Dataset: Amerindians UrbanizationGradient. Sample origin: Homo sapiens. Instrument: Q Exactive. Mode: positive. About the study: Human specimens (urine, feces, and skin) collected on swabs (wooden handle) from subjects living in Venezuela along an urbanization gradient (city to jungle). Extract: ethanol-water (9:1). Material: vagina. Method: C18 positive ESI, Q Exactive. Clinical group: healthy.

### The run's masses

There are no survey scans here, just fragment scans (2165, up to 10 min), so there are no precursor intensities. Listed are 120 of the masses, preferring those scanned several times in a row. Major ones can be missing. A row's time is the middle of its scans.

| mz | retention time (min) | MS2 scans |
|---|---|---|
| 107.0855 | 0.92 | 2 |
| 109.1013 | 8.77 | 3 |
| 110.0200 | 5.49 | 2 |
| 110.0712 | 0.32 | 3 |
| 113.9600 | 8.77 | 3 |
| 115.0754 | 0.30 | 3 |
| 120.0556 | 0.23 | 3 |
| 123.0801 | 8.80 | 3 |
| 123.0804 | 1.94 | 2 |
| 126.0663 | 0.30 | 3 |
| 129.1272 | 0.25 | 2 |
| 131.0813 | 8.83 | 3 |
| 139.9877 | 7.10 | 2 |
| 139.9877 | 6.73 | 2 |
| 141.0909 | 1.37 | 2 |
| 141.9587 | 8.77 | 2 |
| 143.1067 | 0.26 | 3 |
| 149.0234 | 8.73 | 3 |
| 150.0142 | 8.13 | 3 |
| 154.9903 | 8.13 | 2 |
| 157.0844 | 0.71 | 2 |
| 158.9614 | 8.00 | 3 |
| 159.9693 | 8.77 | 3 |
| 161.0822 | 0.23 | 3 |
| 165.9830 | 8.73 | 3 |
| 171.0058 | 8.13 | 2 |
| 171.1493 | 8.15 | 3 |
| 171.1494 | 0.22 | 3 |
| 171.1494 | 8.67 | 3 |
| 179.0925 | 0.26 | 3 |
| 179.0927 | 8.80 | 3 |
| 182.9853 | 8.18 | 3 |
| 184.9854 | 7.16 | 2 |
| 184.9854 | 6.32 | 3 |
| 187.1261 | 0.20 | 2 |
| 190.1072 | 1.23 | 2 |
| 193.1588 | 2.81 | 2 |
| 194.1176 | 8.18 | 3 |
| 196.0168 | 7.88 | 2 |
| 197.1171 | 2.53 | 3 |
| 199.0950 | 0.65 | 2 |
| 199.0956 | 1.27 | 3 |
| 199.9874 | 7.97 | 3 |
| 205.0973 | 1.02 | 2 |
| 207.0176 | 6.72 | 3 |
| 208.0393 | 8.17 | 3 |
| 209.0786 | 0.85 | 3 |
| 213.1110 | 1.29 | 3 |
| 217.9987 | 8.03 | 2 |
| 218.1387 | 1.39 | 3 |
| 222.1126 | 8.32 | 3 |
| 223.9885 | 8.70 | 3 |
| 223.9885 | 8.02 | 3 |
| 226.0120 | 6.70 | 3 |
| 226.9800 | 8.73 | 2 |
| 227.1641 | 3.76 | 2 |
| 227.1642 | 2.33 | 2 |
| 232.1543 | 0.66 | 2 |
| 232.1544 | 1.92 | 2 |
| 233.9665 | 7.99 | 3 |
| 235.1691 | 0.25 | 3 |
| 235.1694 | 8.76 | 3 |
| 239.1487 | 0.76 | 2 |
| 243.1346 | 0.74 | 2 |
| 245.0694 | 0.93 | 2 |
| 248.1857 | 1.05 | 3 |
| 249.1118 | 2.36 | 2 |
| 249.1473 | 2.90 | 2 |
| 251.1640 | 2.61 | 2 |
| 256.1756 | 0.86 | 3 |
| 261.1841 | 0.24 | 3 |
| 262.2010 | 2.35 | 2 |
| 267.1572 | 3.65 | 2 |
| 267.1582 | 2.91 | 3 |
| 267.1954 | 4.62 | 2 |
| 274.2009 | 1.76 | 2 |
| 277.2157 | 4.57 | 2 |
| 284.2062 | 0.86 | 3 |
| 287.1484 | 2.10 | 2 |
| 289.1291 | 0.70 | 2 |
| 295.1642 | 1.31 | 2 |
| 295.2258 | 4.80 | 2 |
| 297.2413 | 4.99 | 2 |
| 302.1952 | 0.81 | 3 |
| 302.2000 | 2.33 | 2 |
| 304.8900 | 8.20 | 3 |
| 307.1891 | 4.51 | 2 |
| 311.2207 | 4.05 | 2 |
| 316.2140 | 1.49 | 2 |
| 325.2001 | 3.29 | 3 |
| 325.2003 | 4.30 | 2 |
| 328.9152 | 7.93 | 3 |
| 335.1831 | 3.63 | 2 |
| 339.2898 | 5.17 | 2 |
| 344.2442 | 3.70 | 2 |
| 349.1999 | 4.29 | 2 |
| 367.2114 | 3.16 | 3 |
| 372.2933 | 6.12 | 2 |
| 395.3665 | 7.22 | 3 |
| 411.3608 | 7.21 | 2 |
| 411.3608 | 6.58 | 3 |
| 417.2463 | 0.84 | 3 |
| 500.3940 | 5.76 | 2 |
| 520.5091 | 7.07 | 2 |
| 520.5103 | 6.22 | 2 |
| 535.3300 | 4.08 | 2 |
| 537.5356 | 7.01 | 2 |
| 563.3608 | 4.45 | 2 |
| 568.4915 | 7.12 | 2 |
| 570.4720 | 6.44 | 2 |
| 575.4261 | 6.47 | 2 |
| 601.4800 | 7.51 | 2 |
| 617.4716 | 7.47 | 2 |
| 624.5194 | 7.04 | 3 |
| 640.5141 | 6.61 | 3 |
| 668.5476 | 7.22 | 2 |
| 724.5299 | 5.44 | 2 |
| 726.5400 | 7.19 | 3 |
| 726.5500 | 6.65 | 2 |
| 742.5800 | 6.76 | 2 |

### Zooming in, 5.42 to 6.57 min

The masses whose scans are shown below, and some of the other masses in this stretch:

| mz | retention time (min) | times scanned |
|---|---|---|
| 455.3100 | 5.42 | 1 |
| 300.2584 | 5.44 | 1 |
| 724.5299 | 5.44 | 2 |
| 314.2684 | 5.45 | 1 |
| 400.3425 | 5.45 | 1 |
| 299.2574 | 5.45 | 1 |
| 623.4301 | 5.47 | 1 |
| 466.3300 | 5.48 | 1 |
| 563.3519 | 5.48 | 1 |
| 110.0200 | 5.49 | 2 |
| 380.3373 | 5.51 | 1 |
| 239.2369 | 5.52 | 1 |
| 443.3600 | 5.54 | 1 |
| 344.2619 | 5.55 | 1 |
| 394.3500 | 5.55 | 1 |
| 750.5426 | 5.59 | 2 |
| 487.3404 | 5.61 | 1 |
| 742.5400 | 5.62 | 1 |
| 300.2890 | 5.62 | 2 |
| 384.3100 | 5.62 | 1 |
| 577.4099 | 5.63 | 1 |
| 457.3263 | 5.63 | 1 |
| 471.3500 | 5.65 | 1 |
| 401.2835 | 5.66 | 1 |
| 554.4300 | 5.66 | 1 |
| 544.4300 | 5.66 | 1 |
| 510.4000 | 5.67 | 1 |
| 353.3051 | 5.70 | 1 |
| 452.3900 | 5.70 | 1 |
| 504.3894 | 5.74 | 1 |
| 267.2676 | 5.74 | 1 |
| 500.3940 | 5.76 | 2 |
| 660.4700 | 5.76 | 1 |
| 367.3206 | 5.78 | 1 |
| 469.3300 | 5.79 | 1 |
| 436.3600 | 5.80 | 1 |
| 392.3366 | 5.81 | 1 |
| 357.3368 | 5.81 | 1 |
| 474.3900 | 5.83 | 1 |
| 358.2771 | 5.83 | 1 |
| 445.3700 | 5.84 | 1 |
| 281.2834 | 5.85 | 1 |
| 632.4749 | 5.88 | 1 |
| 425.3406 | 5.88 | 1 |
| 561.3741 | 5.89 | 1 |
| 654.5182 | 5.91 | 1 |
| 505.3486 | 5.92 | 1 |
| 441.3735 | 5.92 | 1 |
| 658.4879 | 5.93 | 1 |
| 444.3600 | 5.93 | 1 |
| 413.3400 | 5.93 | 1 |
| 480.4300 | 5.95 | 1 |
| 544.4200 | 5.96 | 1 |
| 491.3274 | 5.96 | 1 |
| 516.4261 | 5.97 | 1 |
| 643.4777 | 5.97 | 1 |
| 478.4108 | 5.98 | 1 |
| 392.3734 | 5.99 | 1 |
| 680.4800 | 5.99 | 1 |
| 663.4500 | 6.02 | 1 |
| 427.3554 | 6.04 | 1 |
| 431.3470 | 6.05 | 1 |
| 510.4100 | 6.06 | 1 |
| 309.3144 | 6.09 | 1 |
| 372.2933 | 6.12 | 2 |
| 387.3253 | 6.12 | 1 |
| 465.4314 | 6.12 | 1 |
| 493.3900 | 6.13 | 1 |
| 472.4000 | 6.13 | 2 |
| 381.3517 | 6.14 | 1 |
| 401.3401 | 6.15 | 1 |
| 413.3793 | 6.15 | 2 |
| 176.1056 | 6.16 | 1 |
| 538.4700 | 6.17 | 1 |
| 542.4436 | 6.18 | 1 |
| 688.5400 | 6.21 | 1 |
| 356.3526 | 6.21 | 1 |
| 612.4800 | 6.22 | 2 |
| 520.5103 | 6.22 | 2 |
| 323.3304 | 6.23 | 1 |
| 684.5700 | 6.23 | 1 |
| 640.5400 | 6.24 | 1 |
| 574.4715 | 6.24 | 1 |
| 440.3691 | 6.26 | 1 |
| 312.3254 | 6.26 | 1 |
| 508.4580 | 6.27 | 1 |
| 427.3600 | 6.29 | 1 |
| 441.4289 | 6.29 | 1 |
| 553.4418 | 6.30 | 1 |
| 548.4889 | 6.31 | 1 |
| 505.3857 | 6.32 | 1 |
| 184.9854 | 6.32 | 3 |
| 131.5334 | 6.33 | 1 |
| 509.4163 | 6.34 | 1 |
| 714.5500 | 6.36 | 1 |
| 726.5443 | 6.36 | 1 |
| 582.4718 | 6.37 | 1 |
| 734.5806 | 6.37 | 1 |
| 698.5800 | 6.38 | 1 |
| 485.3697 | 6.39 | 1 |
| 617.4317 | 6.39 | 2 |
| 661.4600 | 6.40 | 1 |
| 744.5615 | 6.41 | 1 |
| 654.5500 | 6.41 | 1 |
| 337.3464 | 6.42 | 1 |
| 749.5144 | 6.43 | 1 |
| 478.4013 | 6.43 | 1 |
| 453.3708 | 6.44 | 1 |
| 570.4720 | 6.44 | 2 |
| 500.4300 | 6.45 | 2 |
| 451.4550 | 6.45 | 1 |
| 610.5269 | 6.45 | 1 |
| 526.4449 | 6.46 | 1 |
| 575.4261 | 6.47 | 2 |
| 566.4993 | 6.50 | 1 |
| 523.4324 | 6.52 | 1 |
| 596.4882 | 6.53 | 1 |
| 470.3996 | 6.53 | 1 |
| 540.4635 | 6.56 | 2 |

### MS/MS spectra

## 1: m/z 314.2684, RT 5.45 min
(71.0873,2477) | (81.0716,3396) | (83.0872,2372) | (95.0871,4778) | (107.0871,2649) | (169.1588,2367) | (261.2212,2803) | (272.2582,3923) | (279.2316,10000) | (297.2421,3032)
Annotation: Ion formula C18H36NO3+; adduct and structure open. This ion alone may not settle the call. Some main peaks are unassigned, so the spectrum may be mixed.

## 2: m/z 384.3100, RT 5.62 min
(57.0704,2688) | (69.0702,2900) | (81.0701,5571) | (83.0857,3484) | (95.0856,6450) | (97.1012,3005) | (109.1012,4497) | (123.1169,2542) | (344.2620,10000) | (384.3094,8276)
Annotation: Peaks explained: 109.1012 C8H13+, 95.0856 C7H11+, 83.0857 C6H11+, 81.0701 C6H9+. Ion formula C22H42NO4+; adduct and structure open. Confidence 1.00.

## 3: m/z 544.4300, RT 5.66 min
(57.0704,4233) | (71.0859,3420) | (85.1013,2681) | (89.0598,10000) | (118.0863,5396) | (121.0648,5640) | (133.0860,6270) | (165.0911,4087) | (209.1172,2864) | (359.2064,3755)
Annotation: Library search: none. Formula candidates: C29H58N3O6+, score 0.12. By mass alone: 118.0863 C5H12NO2+, 89.0598 C4H9O2+, 85.1013 C6H13+, 71.0859 C5H11+, 57.0704 C4H9+. Often a marker: 89.0598 (polyethylene glycol unit); isomers are possible.

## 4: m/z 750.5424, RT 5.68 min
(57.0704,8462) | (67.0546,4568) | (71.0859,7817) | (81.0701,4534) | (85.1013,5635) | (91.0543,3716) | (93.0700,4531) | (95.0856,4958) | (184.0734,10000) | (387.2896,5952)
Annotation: Peaks explained: 184.0734 C5H15NO4P+, 71.0859 C5H11+, 57.0704 C4H9+. Best ion formula, uncertain: C43H77NO7P+. Confidence 0.82.

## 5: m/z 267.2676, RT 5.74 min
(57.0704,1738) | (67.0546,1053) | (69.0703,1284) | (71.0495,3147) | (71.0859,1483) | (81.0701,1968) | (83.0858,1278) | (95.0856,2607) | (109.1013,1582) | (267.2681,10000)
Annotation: Assigned product ions: 95.0856 C7H11+, 71.0495 C4H7O+. Likely formula C18H34O ([M+H]+, ion C18H35O+). Confidence 0.84.

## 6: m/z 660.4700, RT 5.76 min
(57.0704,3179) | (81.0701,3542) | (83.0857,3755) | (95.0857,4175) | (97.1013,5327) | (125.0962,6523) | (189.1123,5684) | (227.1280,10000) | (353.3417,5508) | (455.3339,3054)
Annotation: Likely formula C35H62O10 ([M+NH4]+, ion C35H66NO10+). Confidence 0.95.

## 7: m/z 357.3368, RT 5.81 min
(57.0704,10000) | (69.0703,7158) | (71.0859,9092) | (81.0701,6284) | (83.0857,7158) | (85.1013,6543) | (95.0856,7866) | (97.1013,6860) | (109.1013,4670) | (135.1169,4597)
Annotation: Assigned ions: 71.0859 C5H11+, 57.0704 C4H9+. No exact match. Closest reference: 16-hydroxypalmitic acid, O=C(O)CCCCCCCCCCCCCCCO ([M+H]+ 273.2424), shifted by +84.0939 (+C6H12). (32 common, 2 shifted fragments) Formula C22H44O3, [M+H]+. Suggests C6H12 more (longer chain). The formula is firmer than the structure.

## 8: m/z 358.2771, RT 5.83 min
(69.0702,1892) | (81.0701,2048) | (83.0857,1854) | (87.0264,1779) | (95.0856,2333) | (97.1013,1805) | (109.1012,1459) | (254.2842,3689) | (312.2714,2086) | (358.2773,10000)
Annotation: Fragments: 254.2842 C17H36N+, 95.0856 C7H11+. Likely formula C20H39NO2S ([M+H]+, ion C20H40NO2S+). Confidence 0.93.
Chance of each structure for C20H39NO2S [M+H]+:
CCCCCCCCCCCCCCCCC1NC(C(=O)O)CS1 (in silico) 23%
not listed 77%

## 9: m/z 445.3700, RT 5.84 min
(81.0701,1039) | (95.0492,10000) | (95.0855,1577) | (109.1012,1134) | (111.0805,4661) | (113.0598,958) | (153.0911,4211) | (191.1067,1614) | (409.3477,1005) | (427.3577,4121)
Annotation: Peaks explained: 427.3577 C29H47O2+, 153.0911 C9H13O2+, 111.0805 C7H11O+, 95.0492 C6H7O+. Likely formula C29H48O3 ([M+H]+, ion C29H49O3+). Confidence 0.91. Likely class: Steroids and steroid derivatives.

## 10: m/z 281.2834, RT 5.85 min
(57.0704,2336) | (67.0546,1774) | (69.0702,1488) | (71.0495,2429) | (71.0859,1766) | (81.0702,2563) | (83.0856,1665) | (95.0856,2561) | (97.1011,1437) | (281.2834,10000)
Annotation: Assigned ions: 95.0856 C7H11+, 81.0702 C6H9+. Ion formula C19H37O+; adduct and structure open. Confidence 1.00.

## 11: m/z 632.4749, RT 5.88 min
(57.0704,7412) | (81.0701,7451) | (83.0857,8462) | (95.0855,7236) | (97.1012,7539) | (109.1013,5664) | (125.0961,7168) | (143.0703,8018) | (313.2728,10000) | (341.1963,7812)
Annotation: Ion formula C34H66NO9+; adduct and structure open. Confidence 0.99.

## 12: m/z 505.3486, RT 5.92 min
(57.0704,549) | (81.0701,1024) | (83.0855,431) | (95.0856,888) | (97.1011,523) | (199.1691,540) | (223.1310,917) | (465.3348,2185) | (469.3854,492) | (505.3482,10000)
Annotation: Likely formula C28H50O6 ([M+Na]+, ion C28H50NaO6+). This ion alone may not settle the call. Confidence 0.77.

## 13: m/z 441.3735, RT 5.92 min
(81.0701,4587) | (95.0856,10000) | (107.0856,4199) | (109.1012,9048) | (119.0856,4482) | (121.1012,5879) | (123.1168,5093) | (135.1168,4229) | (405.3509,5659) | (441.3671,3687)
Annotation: Assigned ions: 405.3509 C30H45+, 123.1168 C9H15+, 119.0856 C9H11+, 109.1012 C8H13+, 95.0856 C7H11+, 81.0701 C6H9+. Likely formula C30H48O2 ([M+H]+, ion C30H49O2+). Confidence 0.81.
Chance of each structure for C30H48O2 [M+H]+:
allobetulone, CC1(C)CCC23CCC4(C)C(CCC5C6(C)CCC(=O)C(C)(C)C6CCC54C)C2C1OC3 8%
Canophyllal, CC1C(=O)CCC2C1(C)CCC1C2(C)CCC2(C)C3CC(C)(C)CCC3(C=O)CCC12C 6%
not listed 86%

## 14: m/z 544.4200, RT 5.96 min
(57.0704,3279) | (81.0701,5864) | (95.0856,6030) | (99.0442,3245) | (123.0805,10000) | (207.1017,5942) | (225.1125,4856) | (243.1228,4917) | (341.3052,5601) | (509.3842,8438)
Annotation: Assigned product ions: 509.3842 C30H53O6+, 207.1017 C12H15O3+, 95.0856 C7H11+. Likely formula C30H54O7 ([M+NH4]+, ion C30H58NO7+). Confidence 0.99.

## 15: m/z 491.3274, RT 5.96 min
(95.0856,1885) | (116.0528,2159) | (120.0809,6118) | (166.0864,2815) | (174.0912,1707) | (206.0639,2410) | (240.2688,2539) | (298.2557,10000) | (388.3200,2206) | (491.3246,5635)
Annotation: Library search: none. Formula candidates: C23H47N4O5S+, score 0.17; C28H47N2O3S+, score 0.16. By mass alone: 120.0809 C8H10N+, 95.0856 C7H11+. Often a marker: 120.0809 (phenylalanine immonium); isomers are possible.

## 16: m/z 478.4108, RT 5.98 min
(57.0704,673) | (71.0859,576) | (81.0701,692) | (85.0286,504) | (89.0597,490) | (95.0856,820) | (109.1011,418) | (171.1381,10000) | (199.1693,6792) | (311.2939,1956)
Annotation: Assigned product ions: 199.1693 C12H23O2+, 171.1381 C10H19O2+, 95.0856 C7H11+. Likely formula C26H52O6 ([M+NH4]+, ion C26H56NO6+). Confidence 0.96.
Chance of each structure for C26H52O6 [M+NH4]+:
2-[2-[2-(2-octoxyethoxy)ethoxy]ethoxy]ethyl decanoate, CCCCCCCCCC(=O)OCCOCCOCCOCCOCCCCCCCC 8%
2-[2-[2-(2-hydroxyethoxy)ethoxy]ethoxy]ethyl octadecanoate, CCCCCCCCCCCCCCCCCC(=O)OCCOCCOCCOCCO 6%
2-[2-[2-(2-decoxyethoxy)ethoxy]ethoxy]ethyl octanoate, CCCCCCCCCCOCCOCCOCCOCCOC(=O)CCCCCCC 4%
not listed 82%

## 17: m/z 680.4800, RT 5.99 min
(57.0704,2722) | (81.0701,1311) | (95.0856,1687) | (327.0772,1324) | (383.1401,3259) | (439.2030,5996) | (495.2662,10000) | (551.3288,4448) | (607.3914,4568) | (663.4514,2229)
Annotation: Peaks explained: 607.3914 C38H56O4P+, 551.3288 C34H48O4P+, 495.2662 C30H40O4P+, 439.2030 C26H32O4P+. [M+NH4]+ of C42H63O4P, probably Tris(2,4-di-tert-butylphenyl)phosphate, CC(C)(C)c1ccc(OP(=O)(Oc2ccc(C(C)(C)C)cc2C(C)(C)C)Oc2ccc(C(C)(C)C)cc2C(C)(C)C)c(C(C)(C)C)c1. Confidence 0.81. Likely class: Organic phosphoric acids and derivatives.
Chance of each structure for C42H63O4P [M+NH4]+:
Tris(2,4-di-tert-butylphenyl)phosphate, CC(C)(C)c1ccc(OP(=O)(Oc2ccc(C(C)(C)C)cc2C(C)(C)C)Oc2ccc(C(C)(C)C)cc2C(C)(C)C)c(C(C)(C)C)c1 81%
not listed 19%

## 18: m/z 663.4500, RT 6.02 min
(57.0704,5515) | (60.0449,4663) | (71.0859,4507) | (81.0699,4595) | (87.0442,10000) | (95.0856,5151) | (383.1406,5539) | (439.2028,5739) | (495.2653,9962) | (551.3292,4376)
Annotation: Comes out with scan 17, and the two masses fit one molecule, C42H63O4P, as [M+NH4]+ there and [M+H]+ here. The ion is then C42H64O4P+.

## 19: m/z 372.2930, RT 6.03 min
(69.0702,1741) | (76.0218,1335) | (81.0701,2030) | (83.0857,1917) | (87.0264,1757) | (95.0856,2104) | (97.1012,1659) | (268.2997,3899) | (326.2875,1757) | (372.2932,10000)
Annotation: Fragments: 268.2997 C18H38N+, 95.0856 C7H11+, 83.0857 C6H11+, 81.0701 C6H9+. Ion formula C21H42NO2S+; adduct and structure open. Confidence 0.92.

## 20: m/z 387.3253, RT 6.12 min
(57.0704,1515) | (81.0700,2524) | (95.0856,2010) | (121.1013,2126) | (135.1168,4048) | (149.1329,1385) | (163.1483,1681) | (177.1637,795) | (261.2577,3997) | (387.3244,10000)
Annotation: Peaks explained: 261.2577 C19H33+, 135.1168 C10H15+, 95.0856 C7H11+, 81.0700 C6H9+. Best ion formula, uncertain: C26H43O2+. Confidence 0.62.

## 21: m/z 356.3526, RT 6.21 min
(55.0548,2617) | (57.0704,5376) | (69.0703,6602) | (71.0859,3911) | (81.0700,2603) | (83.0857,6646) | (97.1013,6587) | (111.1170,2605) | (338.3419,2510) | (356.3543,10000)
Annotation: Peaks explained: 97.1013 C7H13+, 83.0857 C6H11+, 69.0703 C5H9+. Ion formula C22H46NO2+; adduct and structure open. Confidence 1.00.

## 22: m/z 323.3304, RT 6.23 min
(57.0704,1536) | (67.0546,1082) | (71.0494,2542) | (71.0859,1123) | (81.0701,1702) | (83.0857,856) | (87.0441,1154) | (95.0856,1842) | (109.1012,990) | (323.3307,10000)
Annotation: Assigned product ions: 95.0856 C7H11+, 81.0701 C6H9+, 71.0494 C4H7O+. Ion formula C22H43O+; adduct and structure open. Confidence 0.99.

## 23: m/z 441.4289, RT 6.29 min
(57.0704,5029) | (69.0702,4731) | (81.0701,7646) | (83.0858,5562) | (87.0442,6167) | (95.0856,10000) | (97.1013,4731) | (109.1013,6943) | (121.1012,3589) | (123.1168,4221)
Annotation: Assigned ions: 109.1013 C8H13+, 95.0856 C7H11+, 87.0442 C4H7O2+, 83.0858 C6H11+, 81.0701 C6H9+, 57.0704 C4H9+. Likely formula C28H56O3 ([M+H]+, ion C28H57O3+). Confidence 0.76. Likely class: Fatty Acyls.

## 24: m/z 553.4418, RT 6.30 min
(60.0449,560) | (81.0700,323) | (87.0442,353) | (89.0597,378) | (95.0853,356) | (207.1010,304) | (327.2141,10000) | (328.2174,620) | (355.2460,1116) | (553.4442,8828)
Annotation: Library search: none. Formula candidates: C28H61N2O8+, score 0.24. By mass alone: 60.0449 C2H6NO+.

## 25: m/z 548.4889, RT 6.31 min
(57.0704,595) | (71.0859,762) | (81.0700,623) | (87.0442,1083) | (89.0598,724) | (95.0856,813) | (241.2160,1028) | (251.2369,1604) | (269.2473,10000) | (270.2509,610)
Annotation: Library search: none. Formula candidates: C31H66NO6+, score 0.51. If right, neutral C31H62O6, [M+NH4]+. Under C31H66NO6+: fragment formulas: 269.2473 C17H33O2+, 251.2369 C17H31O+, 241.2160 C15H29O2+, 87.0442 C4H7O2+.

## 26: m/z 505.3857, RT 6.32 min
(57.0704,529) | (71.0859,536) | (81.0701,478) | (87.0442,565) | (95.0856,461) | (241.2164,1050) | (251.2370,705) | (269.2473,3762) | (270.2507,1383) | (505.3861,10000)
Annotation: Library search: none. No confident formula. By mass alone: 95.0856 C7H11+, 87.0442 C4H7O2+, 81.0701 C6H9+, 71.0859 C5H11+, 57.0704 C4H9+.

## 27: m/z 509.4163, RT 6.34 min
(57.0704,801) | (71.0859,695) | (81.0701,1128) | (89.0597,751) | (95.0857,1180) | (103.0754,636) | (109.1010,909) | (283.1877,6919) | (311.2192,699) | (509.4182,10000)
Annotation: Best ion formula, uncertain: C29H58NaO5+. This ion alone may not settle the call. Confidence 0.86.

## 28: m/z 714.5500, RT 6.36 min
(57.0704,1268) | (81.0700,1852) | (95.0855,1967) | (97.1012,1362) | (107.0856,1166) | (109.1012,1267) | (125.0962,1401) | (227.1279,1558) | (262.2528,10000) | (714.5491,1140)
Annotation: Assigned ions: 262.2528 C18H32N+, 95.0855 C7H11+. Tentatively the lipid HexCer 34:2;O3 (C40H75NO9, [M+H]+). Confidence 0.64.

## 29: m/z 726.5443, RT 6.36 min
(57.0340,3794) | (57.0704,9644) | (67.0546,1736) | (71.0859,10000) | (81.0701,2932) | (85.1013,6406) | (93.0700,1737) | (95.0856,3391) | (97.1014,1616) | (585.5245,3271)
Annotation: Assigned ions: 85.1013 C6H13+, 71.0859 C5H11+, 57.0704 C4H9+, 57.0340 C3H5O+. Best ion formula, uncertain: C41H77NO7P+. Confidence 0.50.

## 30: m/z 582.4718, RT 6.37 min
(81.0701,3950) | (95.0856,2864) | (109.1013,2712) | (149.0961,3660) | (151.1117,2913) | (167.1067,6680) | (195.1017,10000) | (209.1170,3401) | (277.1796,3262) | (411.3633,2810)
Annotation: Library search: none. Formula candidates: C34H64NO6+, score 0.68. If right, neutral C34H60O6, [M+NH4]+. Under C34H64NO6+: peaks explained: 195.1017 C11H15O3+, 167.1067 C10H15O2+, 149.0961 C10H13O+, 81.0701 C6H9+.

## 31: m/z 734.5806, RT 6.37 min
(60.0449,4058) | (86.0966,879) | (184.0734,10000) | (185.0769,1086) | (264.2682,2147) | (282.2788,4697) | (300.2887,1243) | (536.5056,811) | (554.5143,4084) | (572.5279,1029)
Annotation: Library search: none. Formula candidates: C39H81N3O7P+, score 0.09. Precursor loses C6H10O5 to 572.5279. By mass alone: 86.0966 C5H12N+, 60.0449 C2H6NO+.

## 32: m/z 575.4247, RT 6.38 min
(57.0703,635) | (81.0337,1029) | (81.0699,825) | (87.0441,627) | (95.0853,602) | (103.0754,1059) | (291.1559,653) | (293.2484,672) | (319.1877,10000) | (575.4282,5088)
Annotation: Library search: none. No confident formula. By mass alone: 95.0853 C7H11+, 87.0441 C4H7O2+, 81.0699 C6H9+, 57.0703 C4H9+.

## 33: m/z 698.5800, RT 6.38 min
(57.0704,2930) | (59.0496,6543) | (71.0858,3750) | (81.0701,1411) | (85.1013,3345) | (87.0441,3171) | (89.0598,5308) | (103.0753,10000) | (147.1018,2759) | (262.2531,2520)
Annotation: Peaks explained: 103.0753 C5H11O2+, 87.0441 C4H7O2+, 85.1013 C6H13+, 71.0858 C5H11+, 59.0496 C3H7O+, 57.0704 C4H9+. Best ion formula, uncertain: C37H80NO10+. Confidence 0.67.

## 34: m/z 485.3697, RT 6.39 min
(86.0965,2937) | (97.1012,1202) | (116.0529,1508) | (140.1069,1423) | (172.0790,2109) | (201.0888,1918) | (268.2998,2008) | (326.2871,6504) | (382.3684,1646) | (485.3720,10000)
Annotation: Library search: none. No confident formula. By mass alone: 97.1012 C7H13+, 86.0965 C5H12N+. Often a marker: 86.0965 (leucine or isoleucine immonium); isomers are possible.

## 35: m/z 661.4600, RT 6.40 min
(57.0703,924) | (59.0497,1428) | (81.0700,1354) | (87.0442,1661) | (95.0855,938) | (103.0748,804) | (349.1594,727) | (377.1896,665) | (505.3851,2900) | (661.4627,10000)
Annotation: Best ion formula, uncertain: C37H66NaO8+. This ion alone may not settle the call. Confidence 0.52.

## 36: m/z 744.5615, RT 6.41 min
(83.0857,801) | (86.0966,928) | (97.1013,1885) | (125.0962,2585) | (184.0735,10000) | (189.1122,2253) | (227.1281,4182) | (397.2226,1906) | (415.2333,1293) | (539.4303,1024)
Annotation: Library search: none. No confident formula. By mass alone: 97.1013 C7H13+, 86.0966 C5H12N+, 83.0857 C6H11+.

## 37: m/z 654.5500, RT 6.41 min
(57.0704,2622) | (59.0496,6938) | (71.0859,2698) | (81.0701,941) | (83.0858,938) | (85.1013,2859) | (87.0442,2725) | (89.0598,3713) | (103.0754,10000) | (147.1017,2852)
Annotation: [M+NH4]+ of C35H72O9; a weak lead is CCCCCCCCCCCCCCCCCCOCCOCCOCCOCCOCCOCCOCCOCCOC or something close to it. This scan alone may not settle the call. Confidence 0.51.
Chance of each structure for C35H72O9 [M+NH4]+:
CCCCCCCCCCCCCCCCCCOCCOCCOCCOCCOCCOCCOCCOCCOC 34%
not listed 66%

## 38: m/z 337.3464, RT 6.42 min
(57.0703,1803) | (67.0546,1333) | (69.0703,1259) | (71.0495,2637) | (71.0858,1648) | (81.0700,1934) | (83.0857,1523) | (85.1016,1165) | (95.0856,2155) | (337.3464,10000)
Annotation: Assigned ions: 95.0856 C7H11+, 71.0495 C4H7O+. Ion formula C23H45O+; adduct and structure open. Confidence 0.94.
Chance of each structure for C23H46O2 [M+H-H2O]+:
6-Hydroxy-4-tricosanone, CCCCCCCCCCCCCCCCCC(O)CC(=O)CCC 11%
CCCCCCCCCCCCCCCCCCCC(=O)CCCO (in silico) 4%
not listed 85%

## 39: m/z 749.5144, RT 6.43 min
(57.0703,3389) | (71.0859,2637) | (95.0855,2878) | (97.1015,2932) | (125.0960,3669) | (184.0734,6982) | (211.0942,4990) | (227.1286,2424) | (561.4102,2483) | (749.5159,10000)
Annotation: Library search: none. Formula candidates: C41H74NaO10+, score 0.11. By mass alone: 97.1015 C7H13+, 95.0855 C7H11+, 71.0859 C5H11+, 57.0703 C4H9+.

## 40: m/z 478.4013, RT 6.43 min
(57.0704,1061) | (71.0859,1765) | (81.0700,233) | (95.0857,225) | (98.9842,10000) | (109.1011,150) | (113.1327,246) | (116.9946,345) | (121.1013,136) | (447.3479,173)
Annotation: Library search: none. Formula candidates: C26H57NO4P+, score 0.23. By mass alone: 71.0859 C5H11+, 57.0704 C4H9+.

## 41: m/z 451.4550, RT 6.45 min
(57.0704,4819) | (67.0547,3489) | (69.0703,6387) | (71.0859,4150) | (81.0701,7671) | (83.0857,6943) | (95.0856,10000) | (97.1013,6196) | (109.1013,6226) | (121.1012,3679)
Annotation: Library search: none. No confident formula. By mass alone: 109.1013 C8H13+, 95.0856 C7H11+, 83.0857 C6H11+, 81.0701 C6H9+, 69.0703 C5H9+.

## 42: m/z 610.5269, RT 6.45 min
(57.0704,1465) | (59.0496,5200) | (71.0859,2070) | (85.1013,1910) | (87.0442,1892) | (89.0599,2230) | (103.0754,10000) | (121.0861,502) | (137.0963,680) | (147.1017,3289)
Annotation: Likely formula C33H68O8 ([M+NH4]+, ion C33H72NO8+). This scan alone may not settle the call. Confidence 0.77.
Chance of each structure for C33H68O8 [M+NH4]+:
CCCCCCCCCCCCCCCOCC(C)OCC(C)OCC(C)OCC(C)OCCOCCOCCO 14%
CCCCCCCCCCCCCCOCC(C)OCC(C)OCC(C)OCC(C)OCC(C)OCCOCCO 8%
not listed 78%

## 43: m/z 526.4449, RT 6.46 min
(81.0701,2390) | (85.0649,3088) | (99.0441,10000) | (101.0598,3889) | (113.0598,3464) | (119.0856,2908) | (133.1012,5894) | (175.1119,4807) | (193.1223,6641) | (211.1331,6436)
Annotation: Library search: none. Formula candidates: C31H60NO5+, score 0.73. Under C31H60NO5+: fragment formulas: 211.1331 C12H19O3+, 193.1223 C12H17O2+, 99.0441 C5H7O2+.

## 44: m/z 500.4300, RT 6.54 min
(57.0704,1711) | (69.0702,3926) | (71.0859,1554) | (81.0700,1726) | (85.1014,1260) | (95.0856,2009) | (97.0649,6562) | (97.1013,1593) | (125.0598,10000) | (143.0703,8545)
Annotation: Fragments: 143.0703 C7H11O3+, 125.0598 C7H9O2+, 97.0649 C6H9O+, 95.0856 C7H11+, 81.0700 C6H9+, 69.0702 C5H9+. Level 4: C29H54O5 | [M+NH4]+.

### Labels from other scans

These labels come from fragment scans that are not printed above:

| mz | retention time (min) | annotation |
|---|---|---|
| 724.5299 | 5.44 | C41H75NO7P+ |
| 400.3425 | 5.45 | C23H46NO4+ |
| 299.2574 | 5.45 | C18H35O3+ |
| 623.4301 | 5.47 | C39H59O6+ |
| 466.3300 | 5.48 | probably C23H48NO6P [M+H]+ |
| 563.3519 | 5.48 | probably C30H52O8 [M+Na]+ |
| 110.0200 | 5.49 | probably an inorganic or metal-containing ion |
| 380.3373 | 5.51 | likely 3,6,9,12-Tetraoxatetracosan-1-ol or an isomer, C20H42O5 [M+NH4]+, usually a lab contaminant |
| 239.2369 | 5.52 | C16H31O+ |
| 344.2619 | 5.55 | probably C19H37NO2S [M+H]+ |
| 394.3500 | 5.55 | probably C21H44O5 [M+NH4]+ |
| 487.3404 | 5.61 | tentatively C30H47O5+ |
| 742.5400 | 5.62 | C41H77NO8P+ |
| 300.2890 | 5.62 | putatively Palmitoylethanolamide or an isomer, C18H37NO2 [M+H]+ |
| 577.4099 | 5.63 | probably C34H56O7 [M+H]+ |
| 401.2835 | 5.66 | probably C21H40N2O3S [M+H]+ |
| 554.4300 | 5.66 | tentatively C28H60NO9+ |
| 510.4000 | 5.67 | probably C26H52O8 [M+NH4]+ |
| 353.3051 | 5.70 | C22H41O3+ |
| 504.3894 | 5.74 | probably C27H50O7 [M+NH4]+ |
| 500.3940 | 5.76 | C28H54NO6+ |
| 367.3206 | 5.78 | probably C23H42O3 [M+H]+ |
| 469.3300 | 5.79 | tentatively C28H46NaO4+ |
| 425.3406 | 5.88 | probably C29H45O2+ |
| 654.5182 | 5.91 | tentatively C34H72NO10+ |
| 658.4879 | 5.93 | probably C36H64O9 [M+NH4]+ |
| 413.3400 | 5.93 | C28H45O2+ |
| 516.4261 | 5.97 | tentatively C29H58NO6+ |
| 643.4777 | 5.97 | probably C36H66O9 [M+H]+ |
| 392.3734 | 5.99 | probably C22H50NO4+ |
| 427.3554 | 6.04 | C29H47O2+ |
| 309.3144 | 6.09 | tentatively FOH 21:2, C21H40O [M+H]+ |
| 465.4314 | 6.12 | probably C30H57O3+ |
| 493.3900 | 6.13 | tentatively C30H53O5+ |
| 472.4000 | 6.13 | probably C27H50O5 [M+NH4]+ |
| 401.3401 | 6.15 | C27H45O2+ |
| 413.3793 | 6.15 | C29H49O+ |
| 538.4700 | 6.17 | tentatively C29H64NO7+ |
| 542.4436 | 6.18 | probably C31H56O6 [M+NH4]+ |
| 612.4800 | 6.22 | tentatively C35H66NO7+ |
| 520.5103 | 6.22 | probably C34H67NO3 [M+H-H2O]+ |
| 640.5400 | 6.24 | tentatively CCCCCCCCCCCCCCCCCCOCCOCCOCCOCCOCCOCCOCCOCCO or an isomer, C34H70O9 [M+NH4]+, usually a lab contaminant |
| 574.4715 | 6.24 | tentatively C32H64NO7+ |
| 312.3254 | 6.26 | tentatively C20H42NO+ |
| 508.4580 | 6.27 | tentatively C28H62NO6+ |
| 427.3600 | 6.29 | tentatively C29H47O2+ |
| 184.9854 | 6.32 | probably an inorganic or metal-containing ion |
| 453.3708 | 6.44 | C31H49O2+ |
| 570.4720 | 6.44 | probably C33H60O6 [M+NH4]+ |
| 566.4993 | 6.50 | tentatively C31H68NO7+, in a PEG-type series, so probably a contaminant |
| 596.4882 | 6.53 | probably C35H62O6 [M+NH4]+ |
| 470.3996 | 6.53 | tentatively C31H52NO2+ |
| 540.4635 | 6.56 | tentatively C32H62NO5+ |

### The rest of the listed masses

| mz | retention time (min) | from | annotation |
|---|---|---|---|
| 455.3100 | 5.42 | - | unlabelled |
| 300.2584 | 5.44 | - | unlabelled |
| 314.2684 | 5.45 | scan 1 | probably C18H36NO3+ (the spectrum may be mixed) |
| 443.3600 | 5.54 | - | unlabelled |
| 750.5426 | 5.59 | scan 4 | tentatively C43H77NO7P+ |
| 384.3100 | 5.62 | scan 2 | C22H42NO4+ |
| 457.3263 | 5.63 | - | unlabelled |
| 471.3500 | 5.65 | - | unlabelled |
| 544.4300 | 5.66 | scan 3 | unlabelled |
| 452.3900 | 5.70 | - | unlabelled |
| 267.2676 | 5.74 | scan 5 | probably C18H34O [M+H]+ |
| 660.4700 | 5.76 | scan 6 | probably C35H62O10 [M+NH4]+ |
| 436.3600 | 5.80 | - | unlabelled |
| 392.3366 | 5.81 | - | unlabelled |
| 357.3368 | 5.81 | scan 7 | probably C22H44O3 [M+H]+ |
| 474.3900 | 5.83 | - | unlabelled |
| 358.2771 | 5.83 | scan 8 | probably C20H39NO2S [M+H]+ |
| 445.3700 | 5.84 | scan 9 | probably C29H48O3 [M+H]+ |
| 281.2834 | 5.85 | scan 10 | C19H37O+ |
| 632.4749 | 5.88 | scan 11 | C34H66NO9+ |
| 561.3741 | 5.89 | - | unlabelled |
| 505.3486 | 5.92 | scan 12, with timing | probably C28H50O6 [M+Na]+, though it may just be [M+2Na-H]+ of the molecule that gives 478.4108 (C26H52O6) |
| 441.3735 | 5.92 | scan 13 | probably C30H48O2 [M+H]+ |
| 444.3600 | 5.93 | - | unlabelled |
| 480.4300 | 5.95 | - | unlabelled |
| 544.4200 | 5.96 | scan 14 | probably C30H54O7 [M+NH4]+ |
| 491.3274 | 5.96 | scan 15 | unlabelled |
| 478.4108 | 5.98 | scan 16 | probably C26H52O6 [M+NH4]+ |
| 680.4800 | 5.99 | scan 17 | likely Tris(2,4-di-tert-butylphenyl)phosphate, C42H63O4P [M+NH4]+, usually a lab contaminant |
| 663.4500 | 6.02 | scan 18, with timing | probably [M+H]+ of the molecule that gives 680.4800 (likely Tris(2,4-di-tert-butylphenyl)phosphate), usually a lab contaminant |
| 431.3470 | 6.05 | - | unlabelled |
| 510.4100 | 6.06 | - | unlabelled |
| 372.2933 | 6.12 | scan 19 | C21H42NO2S+ |
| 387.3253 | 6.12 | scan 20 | tentatively C26H43O2+ |
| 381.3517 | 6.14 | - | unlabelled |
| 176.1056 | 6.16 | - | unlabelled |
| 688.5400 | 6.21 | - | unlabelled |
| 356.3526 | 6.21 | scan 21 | C22H46NO2+ |
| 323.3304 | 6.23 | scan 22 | C22H43O+ |
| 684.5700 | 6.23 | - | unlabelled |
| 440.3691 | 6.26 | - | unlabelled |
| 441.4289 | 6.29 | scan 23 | probably C28H56O3 [M+H]+ |
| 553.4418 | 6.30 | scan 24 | unlabelled |
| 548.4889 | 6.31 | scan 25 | unlabelled |
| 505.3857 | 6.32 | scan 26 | unlabelled |
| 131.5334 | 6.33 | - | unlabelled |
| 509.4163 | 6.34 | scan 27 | tentatively C29H58NaO5+ |
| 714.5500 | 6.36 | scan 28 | tentatively HexCer 34:2;O3, C40H75NO9 [M+H]+ |
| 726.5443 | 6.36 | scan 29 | tentatively C41H77NO7P+ |
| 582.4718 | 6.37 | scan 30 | unlabelled |
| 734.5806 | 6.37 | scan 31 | unlabelled |
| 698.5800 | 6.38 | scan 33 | tentatively C37H80NO10+, in a PEG-type series, so probably a contaminant |
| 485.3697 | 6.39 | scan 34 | unlabelled |
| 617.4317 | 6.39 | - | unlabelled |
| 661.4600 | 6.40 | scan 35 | tentatively C37H66NaO8+ |
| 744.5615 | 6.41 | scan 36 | unlabelled |
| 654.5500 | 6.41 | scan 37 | tentatively CCCCCCCCCCCCCCCCCCOCCOCCOCCOCCOCCOCCOCCOCCOC or an isomer, C35H72O9 [M+NH4]+, usually a lab contaminant |
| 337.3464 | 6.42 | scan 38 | C23H45O+ |
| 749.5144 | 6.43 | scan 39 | unlabelled |
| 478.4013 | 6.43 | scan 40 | unlabelled |
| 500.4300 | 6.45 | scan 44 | probably C29H54O5 [M+NH4]+ |
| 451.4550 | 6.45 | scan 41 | unlabelled |
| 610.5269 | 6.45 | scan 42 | probably C33H68O8 [M+NH4]+, in a PEG-type series, so probably a contaminant |
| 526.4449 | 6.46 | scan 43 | unlabelled |
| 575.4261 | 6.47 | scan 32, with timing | probably [M+Na]+ of the molecule that gives 570.4720 (C33H60O6) |
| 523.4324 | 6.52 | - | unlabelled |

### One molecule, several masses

- At 5.99 min, 2 masses probably come from one molecule, likely Tris(2,4-di-tert-butylphenyl)phosphate (C42H63O4P), usually a lab contaminant: 680.4800 [M+NH4]+ and 663.4500 [M+H]+.
- At 6.44 min, 2 masses probably come from one molecule, C33H60O6: 570.4720 [M+NH4]+ and 575.4261 [M+Na]+.